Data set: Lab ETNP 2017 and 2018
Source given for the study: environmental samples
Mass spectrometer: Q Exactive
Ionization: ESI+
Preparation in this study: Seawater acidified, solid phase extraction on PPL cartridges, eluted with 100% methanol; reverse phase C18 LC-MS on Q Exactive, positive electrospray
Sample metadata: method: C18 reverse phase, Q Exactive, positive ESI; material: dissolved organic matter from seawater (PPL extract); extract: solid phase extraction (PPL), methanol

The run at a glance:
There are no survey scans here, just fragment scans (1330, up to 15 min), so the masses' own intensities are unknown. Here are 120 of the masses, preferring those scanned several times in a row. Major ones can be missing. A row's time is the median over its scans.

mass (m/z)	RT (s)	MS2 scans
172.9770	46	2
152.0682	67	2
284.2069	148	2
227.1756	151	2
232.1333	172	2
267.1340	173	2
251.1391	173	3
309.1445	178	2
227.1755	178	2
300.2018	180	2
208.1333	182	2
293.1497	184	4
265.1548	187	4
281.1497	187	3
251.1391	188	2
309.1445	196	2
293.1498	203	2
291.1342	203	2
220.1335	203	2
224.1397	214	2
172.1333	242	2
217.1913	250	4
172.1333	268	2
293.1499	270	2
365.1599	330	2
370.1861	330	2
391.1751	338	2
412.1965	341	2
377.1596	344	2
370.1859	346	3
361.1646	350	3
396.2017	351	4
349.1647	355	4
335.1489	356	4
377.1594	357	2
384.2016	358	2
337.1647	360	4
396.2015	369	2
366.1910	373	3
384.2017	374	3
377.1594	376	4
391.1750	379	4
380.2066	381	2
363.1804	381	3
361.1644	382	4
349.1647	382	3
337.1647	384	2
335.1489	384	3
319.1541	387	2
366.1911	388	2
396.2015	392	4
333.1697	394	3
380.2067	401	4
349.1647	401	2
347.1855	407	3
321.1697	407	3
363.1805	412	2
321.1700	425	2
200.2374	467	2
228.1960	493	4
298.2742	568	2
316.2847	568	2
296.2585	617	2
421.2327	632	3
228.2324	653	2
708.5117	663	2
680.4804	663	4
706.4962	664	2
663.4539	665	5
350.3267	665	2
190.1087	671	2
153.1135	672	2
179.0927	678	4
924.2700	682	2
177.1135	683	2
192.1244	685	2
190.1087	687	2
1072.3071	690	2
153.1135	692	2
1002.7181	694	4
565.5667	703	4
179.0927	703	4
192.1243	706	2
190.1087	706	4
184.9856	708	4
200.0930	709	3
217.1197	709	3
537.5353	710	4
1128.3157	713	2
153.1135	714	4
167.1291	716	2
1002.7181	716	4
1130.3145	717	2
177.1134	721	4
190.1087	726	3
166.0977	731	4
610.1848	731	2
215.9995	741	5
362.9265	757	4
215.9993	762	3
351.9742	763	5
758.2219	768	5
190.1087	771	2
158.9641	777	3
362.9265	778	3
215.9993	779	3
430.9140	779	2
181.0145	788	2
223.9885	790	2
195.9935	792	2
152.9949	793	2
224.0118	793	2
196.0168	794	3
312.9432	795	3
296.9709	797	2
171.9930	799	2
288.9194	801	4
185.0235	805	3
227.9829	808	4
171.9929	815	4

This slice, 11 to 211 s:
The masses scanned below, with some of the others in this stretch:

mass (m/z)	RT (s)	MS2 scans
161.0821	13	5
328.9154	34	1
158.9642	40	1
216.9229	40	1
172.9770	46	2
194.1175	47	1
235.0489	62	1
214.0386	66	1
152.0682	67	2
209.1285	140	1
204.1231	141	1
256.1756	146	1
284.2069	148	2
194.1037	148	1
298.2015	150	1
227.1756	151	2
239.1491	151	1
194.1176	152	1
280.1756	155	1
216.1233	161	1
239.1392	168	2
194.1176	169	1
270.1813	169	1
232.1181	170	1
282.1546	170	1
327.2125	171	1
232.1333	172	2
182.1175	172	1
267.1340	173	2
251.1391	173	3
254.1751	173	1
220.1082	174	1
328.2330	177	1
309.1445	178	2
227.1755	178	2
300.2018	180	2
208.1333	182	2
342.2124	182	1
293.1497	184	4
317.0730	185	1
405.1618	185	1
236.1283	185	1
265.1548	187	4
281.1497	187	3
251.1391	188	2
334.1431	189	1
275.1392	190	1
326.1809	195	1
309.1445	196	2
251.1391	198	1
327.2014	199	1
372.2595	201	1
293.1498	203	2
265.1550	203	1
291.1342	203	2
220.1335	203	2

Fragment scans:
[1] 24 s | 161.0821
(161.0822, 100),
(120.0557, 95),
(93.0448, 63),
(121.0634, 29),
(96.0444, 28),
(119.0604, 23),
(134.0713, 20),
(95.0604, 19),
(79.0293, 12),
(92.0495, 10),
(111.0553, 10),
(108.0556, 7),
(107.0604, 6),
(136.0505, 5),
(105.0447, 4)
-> Composition C8H9N4+; not identified further.
Peak formulas, by exact mass: 79.0293 C4H3N2+; 92.0495 C6H6N+; 93.0448 C5H5N2+; 95.0604 C5H7N2+; 105.0447 C6H5N2+; 107.0604 C6H7N2+; 108.0556 C5H6N3+; 119.0604 C7H7N2+; 120.0557 C6H6N3+; 121.0634 C6H7N3+•; 134.0713 C7H8N3+; 161.0822 precursor

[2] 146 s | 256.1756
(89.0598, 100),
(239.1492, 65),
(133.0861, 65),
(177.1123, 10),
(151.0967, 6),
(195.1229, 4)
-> Best structure, with high confidence: pentaethylene glycol, OCCOCCOCCOCCOCCO (C10H22O6, [M+NH4]+).
Peak formulas, by exact mass: 89.0598 C4H9O2+ (piece *CCOCCO); 133.0861 C6H13O3+ (piece *CCOCCOCCO); 151.0967 C6H15O4+ (piece *OCCOCCOCCO); 177.1123 C8H17O4+ (piece *CCOCCOCCOCCO); 195.1229 C8H19O5+ (piece *OCCOCCOCCOCCO); 239.1492 C10H23O6+
Candidates for C10H22O6 [M+NH4]+, with the chance of each: pentaethylene glycol, OCCOCCOCCOCCOCCO: 91%; something else: 9%

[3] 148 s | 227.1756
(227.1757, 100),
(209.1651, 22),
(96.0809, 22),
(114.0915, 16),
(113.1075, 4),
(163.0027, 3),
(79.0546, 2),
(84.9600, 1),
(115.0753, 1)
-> Composition C12H23N2O2+; not identified further.
Peak formulas, by exact mass: 79.0546 C6H7+; 96.0809 C6H10N+; 113.1075 C6H13N2+; 114.0915 C6H12NO+; 115.0753 C6H11O2+; 209.1651 C12H21N2O+; 227.1757 precursor

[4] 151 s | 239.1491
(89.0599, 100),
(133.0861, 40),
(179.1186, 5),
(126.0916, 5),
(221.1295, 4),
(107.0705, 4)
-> Comes out with scan 2, and the two masses fit one molecule, C10H22O6, as [M+NH4]+ there and [M+H]+ here. The ion is then C10H23O6+.
Peak formulas, by exact mass: 89.0599 C4H9O2+; 107.0705 C4H11O3+; 133.0861 C6H13O3+

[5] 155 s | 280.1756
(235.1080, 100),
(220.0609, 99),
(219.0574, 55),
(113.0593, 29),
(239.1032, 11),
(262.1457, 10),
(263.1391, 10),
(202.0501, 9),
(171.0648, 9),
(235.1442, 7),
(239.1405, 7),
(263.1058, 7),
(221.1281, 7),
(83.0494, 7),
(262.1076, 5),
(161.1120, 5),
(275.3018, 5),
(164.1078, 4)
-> Ion formula probably C12H26NO6+. Another ion of the same compound would help confirm this.

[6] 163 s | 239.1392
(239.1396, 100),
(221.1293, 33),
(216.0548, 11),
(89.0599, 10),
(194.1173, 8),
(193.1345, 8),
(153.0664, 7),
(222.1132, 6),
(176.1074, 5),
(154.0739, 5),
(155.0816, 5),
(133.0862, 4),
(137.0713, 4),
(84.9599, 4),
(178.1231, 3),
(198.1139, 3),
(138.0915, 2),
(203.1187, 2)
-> Composition C12H19N2O3+; not identified further.
Peak formulas, by exact mass: 137.0713 C7H9N2O+; 138.0915 C8H12NO+; 153.0664 C7H9N2O2+; 154.0739 C7H10N2O2+•; 155.0816 C7H11N2O2+; 176.1074 C11H14NO+; 178.1231 C11H16NO+; 193.1345 C11H17N2O+; 194.1173 C11H16NO2+; 203.1187 C12H15N2O+; 221.1293 C12H17N2O2+; 222.1132 C12H16NO3+; 239.1396 precursor

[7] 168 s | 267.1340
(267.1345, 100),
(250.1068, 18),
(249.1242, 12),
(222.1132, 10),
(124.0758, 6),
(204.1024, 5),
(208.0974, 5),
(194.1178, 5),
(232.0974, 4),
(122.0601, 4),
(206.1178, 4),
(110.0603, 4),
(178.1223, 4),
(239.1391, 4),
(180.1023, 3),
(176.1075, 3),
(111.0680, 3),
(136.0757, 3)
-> Composition C13H19N2O4+; not identified further.
Peak formulas, by exact mass: 110.0603 C6H8NO+; 122.0601 C7H8NO+; 124.0758 C7H10NO+; 136.0757 C8H10NO+; 176.1075 C11H14NO+; 178.1223 C11H16NO+; 180.1023 C10H14NO2+; 194.1178 C11H16NO2+; 204.1024 C12H14NO2+; 206.1178 C12H16NO2+; 208.0974 C11H14NO3+; 222.1132 C12H16NO3+; 232.0974 C13H14NO3+; 239.1391 C12H19N2O3+; 249.1242 C13H17N2O3+; 250.1068 C13H16NO4+; 267.1345 precursor

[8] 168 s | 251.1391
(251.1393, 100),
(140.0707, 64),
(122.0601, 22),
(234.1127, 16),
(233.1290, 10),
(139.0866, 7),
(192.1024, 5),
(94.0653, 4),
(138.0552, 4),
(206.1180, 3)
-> C13H19N2O3+; most likely C13H18N2O3 as [M+H]+. No structure assigned.
Peak formulas, by exact mass: 94.0653 C6H8N+; 122.0601 C7H8NO+; 138.0552 C7H8NO2+; 139.0866 C7H11N2O+; 140.0707 C7H10NO2+; 192.1024 C11H14NO2+; 206.1180 C12H16NO2+; 233.1290 C13H17N2O2+; 234.1127 C13H16NO3+; 251.1393 precursor

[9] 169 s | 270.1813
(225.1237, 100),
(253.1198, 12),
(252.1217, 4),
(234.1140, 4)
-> Ion formula probably C13H24N3O3+. Another ion of the same compound would help confirm this.
Peak formulas, by exact mass: 225.1237 C11H17N2O3+

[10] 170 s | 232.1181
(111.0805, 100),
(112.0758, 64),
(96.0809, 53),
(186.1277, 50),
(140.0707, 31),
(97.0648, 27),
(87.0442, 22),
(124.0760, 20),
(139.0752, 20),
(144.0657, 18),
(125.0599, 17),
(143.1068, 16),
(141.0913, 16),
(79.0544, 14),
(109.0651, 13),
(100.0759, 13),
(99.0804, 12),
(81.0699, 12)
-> C10H18NO5+; most likely C10H17NO5 as [M+H]+. No structure assigned.
Peak formulas, by exact mass: 79.0544 C6H7+; 81.0699 C6H9+; 87.0442 C4H7O2+; 96.0809 C6H10N+; 97.0648 C6H9O+; 99.0804 C6H11O+; 100.0759 C5H10NO+; 109.0651 C7H9O+; 111.0805 C7H11O+; 112.0758 C6H10NO+; 124.0760 C7H10NO+; 125.0599 C7H9O2+; 139.0752 C8H11O2+; 140.0707 C7H10NO2+; 141.0913 C8H13O2+; 143.1068 C8H15O2+; 144.0657 C6H10NO3+

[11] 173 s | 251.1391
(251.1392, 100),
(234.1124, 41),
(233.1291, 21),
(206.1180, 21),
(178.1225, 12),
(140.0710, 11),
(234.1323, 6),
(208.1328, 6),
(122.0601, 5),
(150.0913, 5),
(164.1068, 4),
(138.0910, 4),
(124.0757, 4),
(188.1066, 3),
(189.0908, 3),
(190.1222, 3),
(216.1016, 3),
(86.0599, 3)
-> Composition C13H19N2O3+; not identified further.
Peak formulas, by exact mass: 86.0599 C4H8NO+; 122.0601 C7H8NO+; 124.0757 C7H10NO+; 138.0910 C8H12NO+; 140.0710 C7H10NO2+; 150.0913 C9H12NO+; 164.1068 C10H14NO+; 178.1225 C11H16NO+; 188.1066 C12H14NO+; 189.0908 C12H13O2+; 190.1222 C12H16NO+; 206.1180 C12H16NO2+; 208.1328 C12H18NO2+; 216.1016 C13H14NO2+; 233.1291 C13H17N2O2+; 234.1124 C13H16NO3+; 251.1392 precursor

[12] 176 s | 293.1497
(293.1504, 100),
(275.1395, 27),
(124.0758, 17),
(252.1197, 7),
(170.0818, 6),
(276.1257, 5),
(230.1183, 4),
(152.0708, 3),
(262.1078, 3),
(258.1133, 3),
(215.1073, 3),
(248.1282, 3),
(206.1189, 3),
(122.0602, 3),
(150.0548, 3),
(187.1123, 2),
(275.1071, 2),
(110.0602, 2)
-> Composition C15H21N2O4+; not identified further.
Peak formulas, by exact mass: 110.0602 C6H8NO+; 122.0602 C7H8NO+; 124.0758 C7H10NO+; 150.0548 C8H8NO2+; 152.0708 C8H10NO2+; 170.0818 C8H12NO3+; 187.1123 C13H15O+; 215.1073 C14H15O2+; 230.1183 C14H16NO2+; 248.1282 C14H18NO3+; 258.1133 C15H16NO3+; 262.1078 C14H16NO4+; 275.1395 C15H19N2O3+; 293.1504 precursor
Candidates for C15H20N2O4 [M+H]+, with the chance of each: Epiderstatin, CC1CC(C)C(O)=NC1=CC(=O)CC1CC(=O)N=C(O)C1: 31%; Bripiodionen, CC(C)C1OC(=C2C(=O)C(CC(N)=O)N=C2O)C=CC1C: 5%; something else: 64%

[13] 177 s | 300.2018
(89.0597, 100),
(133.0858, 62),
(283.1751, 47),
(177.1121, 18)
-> Best structure, with high confidence: Hexaethylene glycol, OCCOCCOCCOCCOCCOCCO (C12H26O7, [M+NH4]+).
Peak formulas, by exact mass: 89.0597 C4H9O2+ (piece *CCOCCO); 133.0858 C6H13O3+ (piece *CCOCCOCCO); 283.1751 C12H27O7+
Candidates for C12H26O7 [M+NH4]+, with the chance of each: Hexaethylene glycol, OCCOCCOCCOCCOCCOCCO: 95%; something else: 5%

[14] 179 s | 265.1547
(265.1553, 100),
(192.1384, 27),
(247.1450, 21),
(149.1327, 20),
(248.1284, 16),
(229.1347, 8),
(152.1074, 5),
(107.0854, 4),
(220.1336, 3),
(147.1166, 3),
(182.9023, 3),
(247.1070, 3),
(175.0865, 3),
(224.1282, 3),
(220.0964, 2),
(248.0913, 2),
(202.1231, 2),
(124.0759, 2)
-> Composition C14H21N2O3+; not identified further.
Peak formulas, by exact mass: 107.0854 C8H11+; 124.0759 C7H10NO+; 147.1166 C11H15+; 149.1327 C11H17+; 152.1074 C9H14NO+; 175.0865 C10H11N2O+; 192.1384 C12H18NO+; 202.1231 C13H16NO+; 220.0964 C12H14NO3+; 220.1336 C13H18NO2+; 224.1282 C12H18NO3+; 229.1347 C14H17N2O+; 247.1450 C14H19N2O2+; 248.1284 C14H18NO3+; 265.1553 precursor

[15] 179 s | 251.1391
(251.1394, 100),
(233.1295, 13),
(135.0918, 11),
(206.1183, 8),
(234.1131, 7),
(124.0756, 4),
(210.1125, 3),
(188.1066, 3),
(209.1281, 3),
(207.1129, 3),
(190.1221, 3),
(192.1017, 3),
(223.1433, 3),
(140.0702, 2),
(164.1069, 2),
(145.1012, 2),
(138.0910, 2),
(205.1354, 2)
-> Composition C13H19N2O3+; not identified further.
Peak formulas, by exact mass: 124.0756 C7H10NO+; 135.0918 C8H11N2+; 138.0910 C8H12NO+; 140.0702 C7H10NO2+; 145.1012 C11H13+; 164.1069 C10H14NO+; 188.1066 C12H14NO+; 190.1221 C12H16NO+; 192.1017 C11H14NO2+; 206.1183 C12H16NO2+; 207.1129 C11H15N2O2+; 209.1281 C11H17N2O2+; 210.1125 C11H16NO3+; 233.1295 C13H17N2O2+; 234.1131 C13H16NO3+; 251.1394 precursor

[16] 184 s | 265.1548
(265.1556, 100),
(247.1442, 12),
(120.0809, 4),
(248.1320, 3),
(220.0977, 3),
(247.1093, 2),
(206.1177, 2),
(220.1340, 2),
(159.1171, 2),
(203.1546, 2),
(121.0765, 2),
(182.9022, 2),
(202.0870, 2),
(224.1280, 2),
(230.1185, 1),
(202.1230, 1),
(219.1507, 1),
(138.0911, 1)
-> Ion formula probably C14H21N2O3+.
Peak formulas, by exact mass: 120.0809 C8H10N+; 121.0765 C7H9N2+; 138.0911 C8H12NO+; 159.1171 C12H15+; 202.0870 C12H12NO2+; 202.1230 C13H16NO+; 203.1546 C13H19N2+; 206.1177 C12H16NO2+; 220.0977 C12H14NO3+; 220.1340 C13H18NO2+; 224.1280 C12H18NO3+; 230.1185 C14H16NO2+; 247.1442 C14H19N2O2+; 265.1556 precursor

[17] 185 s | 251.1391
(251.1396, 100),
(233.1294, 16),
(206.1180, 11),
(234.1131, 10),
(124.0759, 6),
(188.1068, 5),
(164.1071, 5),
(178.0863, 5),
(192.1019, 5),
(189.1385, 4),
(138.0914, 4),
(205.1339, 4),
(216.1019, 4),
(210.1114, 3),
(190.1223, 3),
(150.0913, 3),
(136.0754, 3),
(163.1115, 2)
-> Composition C13H19N2O3+; not identified further.
Peak formulas, by exact mass: 124.0759 C7H10NO+; 136.0754 C8H10NO+; 138.0914 C8H12NO+; 150.0913 C9H12NO+; 163.1115 C11H15O+; 164.1071 C10H14NO+; 178.0863 C10H12NO2+; 188.1068 C12H14NO+; 189.1385 C12H17N2+; 190.1223 C12H16NO+; 192.1019 C11H14NO2+; 205.1339 C12H17N2O+; 206.1180 C12H16NO2+; 216.1019 C13H14NO2+; 233.1294 C13H17N2O2+; 234.1131 C13H16NO3+; 251.1396 precursor

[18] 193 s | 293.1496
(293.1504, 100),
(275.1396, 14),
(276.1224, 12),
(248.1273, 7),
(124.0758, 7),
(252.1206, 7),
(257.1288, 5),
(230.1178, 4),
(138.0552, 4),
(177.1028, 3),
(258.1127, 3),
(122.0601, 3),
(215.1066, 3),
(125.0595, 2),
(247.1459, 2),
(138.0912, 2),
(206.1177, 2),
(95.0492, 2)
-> Composition C15H21N2O4+; not identified further.
Peak formulas, by exact mass: 95.0492 C6H7O+; 122.0601 C7H8NO+; 124.0758 C7H10NO+; 125.0595 C7H9O2+; 138.0552 C7H8NO2+; 138.0912 C8H12NO+; 177.1028 C10H13N2O+; 206.1177 C12H16NO2+; 215.1066 C14H15O2+; 230.1178 C14H16NO2+; 257.1288 C15H17N2O2+; 258.1127 C15H16NO3+; 275.1396 C15H19N2O3+; 276.1224 C15H18NO4+; 293.1504 precursor

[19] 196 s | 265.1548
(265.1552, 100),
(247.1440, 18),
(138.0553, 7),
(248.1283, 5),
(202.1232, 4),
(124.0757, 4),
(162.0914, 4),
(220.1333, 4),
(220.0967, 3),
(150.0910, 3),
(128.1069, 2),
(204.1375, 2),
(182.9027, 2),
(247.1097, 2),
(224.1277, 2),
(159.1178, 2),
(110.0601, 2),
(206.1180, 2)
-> Composition C14H21N2O3+; not identified further.
Peak formulas, by exact mass: 110.0601 C6H8NO+; 124.0757 C7H10NO+; 128.1069 C7H14NO+; 138.0553 C7H8NO2+; 150.0910 C9H12NO+; 159.1178 C12H15+; 162.0914 C10H12NO+; 202.1232 C13H16NO+; 206.1180 C12H16NO2+; 220.0967 C12H14NO3+; 220.1333 C13H18NO2+; 224.1277 C12H18NO3+; 247.1440 C14H19N2O2+; 248.1283 C14H18NO3+; 265.1552 precursor

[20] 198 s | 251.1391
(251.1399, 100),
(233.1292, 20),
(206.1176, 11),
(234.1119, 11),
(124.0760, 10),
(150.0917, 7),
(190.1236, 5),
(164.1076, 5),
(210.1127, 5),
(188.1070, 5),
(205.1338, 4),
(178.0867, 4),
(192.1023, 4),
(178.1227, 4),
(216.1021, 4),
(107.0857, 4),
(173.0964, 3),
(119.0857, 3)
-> C13H19N2O3+; most likely C13H18N2O3 as [M+H]+. No structure assigned.
Peak formulas, by exact mass: 107.0857 C8H11+; 119.0857 C9H11+; 124.0760 C7H10NO+; 150.0917 C9H12NO+; 164.1076 C10H14NO+; 173.0964 C12H13O+; 178.0867 C10H12NO2+; 178.1227 C11H16NO+; 188.1070 C12H14NO+; 190.1236 C12H16NO+; 192.1023 C11H14NO2+; 205.1338 C12H17N2O+; 206.1176 C12H16NO2+; 210.1127 C11H16NO3+; 216.1021 C13H14NO2+; 233.1292 C13H17N2O2+; 234.1119 C13H16NO3+; 251.1399 precursor

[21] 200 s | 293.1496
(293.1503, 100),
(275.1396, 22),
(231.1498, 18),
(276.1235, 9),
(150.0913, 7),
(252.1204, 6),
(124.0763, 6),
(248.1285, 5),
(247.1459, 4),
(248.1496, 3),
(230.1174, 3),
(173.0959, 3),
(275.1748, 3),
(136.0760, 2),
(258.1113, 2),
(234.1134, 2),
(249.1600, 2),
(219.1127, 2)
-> Composition C15H21N2O4+; not identified further.
Peak formulas, by exact mass: 124.0763 C7H10NO+; 136.0760 C8H10NO+; 150.0913 C9H12NO+; 173.0959 C12H13O+; 219.1127 C12H15N2O2+; 230.1174 C14H16NO2+; 231.1498 C14H19N2O+; 234.1134 C13H16NO3+; 248.1285 C14H18NO3+; 249.1600 C14H21N2O2+; 275.1396 C15H19N2O3+; 276.1235 C15H18NO4+; 293.1503 precursor

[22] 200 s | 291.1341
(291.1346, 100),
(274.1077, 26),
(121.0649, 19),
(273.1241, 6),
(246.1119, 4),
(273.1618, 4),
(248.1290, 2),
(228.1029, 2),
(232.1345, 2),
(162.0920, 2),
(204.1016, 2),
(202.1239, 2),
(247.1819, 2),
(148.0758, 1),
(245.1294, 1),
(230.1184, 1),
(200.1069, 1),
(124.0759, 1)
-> Composition C15H19N2O4+; not identified further.
Peak formulas, by exact mass: 121.0649 C8H9O+; 124.0759 C7H10NO+; 148.0758 C9H10NO+; 162.0920 C10H12NO+; 200.1069 C13H14NO+; 204.1016 C12H14NO2+; 228.1029 C14H14NO2+; 230.1184 C14H16NO2+; 245.1294 C14H17N2O2+; 246.1119 C14H16NO3+; 248.1290 C14H18NO3+; 273.1241 C15H17N2O3+; 274.1077 C15H16NO4+; 291.1346 precursor

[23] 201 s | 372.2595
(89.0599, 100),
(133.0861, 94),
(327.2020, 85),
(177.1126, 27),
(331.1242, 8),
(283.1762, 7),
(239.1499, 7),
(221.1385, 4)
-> C16H38NO8+; most likely C16H34O8 as [M+NH4]+. No structure assigned. Class: Organooxygen compounds.
Peak formulas, by exact mass: 89.0599 C4H9O2+; 133.0861 C6H13O3+; 177.1126 C8H17O4+; 239.1499 C10H23O6+; 283.1762 C12H27O7+; 327.2020 C14H31O8+
Candidates for C16H34O8 [M+NH4]+, with the chance of each: CCOCCOCCOCCOCCOCCOCCOCCO: 20%; something else: 80%

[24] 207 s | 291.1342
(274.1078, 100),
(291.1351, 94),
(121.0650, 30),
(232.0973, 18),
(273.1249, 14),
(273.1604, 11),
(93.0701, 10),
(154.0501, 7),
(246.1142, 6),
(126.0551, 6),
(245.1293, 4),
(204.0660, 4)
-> Composition C15H19N2O4+; not identified further.
Peak formulas, by exact mass: 93.0701 C7H9+; 121.0650 C8H9O+; 126.0551 C6H8NO2+; 154.0501 C7H8NO3+; 204.0660 C11H10NO3+; 232.0973 C13H14NO3+; 245.1293 C14H17N2O2+; 274.1078 C15H16NO4+; 291.1351 precursor

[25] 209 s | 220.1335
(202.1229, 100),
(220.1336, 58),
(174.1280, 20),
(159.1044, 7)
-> C13H18NO2+; most likely C13H17NO2 as [M+H]+. No structure assigned.
Peak formulas, by exact mass: 174.1280 C12H16N+; 202.1229 C13H16NO+; 220.1336 precursor

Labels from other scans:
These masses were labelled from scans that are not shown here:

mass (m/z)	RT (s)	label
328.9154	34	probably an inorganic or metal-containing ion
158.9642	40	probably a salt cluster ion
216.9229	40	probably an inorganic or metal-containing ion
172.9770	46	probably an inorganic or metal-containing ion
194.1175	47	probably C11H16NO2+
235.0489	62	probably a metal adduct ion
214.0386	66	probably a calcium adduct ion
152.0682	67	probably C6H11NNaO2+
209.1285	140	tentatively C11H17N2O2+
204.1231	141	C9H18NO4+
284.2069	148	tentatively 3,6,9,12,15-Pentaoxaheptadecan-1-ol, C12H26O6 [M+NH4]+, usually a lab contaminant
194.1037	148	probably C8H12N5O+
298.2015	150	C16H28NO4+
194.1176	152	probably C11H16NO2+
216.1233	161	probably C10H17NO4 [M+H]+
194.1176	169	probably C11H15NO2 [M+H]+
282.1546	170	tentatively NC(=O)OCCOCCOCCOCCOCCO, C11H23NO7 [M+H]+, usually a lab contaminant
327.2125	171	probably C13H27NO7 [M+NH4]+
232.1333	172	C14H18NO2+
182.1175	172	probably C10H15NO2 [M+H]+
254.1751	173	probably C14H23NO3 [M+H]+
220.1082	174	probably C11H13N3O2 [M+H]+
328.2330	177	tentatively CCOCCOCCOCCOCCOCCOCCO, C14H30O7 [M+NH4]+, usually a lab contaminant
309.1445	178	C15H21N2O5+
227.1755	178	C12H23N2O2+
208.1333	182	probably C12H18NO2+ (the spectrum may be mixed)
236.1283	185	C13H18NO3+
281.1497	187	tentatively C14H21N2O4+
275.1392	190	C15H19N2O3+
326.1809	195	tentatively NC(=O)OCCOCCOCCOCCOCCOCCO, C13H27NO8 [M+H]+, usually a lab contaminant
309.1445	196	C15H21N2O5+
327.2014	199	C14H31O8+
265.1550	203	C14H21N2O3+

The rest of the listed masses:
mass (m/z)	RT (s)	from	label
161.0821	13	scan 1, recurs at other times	C8H9N4+ (perhaps background, or a peak's tail)
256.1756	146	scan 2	pentaethylene glycol, C10H22O6 [M+NH4]+, usually a lab contaminant
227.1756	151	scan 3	C12H23N2O2+
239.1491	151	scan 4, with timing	probably [M+H]+ of the molecule that gives 256.1756 (pentaethylene glycol), usually a lab contaminant
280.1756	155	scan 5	tentatively C12H26NO6+
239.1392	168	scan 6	C12H19N2O3+
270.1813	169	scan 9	tentatively C13H24N3O3+
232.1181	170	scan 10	probably C10H17NO5 [M+H]+
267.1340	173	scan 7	C13H19N2O4+
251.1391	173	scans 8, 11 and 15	probably C13H18N2O3 [M+H]+
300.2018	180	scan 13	Hexaethylene glycol, C12H26O7 [M+NH4]+, usually a lab contaminant
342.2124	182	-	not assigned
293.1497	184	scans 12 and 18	C15H21N2O4+
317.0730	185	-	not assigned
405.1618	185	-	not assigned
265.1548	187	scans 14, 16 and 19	C14H21N2O3+
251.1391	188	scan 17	C13H19N2O3+
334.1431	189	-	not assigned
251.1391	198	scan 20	probably C13H18N2O3 [M+H]+
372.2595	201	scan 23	probably C16H34O8 [M+NH4]+
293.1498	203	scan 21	C15H21N2O4+
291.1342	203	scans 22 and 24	C15H19N2O4+
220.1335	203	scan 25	probably C13H17NO2 [M+H]+

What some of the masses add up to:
- At 146 s, 2 masses probably come from one molecule, pentaethylene glycol (C10H22O6), usually a lab contaminant: 256.1756 [M+NH4]+ and 239.1491 [M+H]+.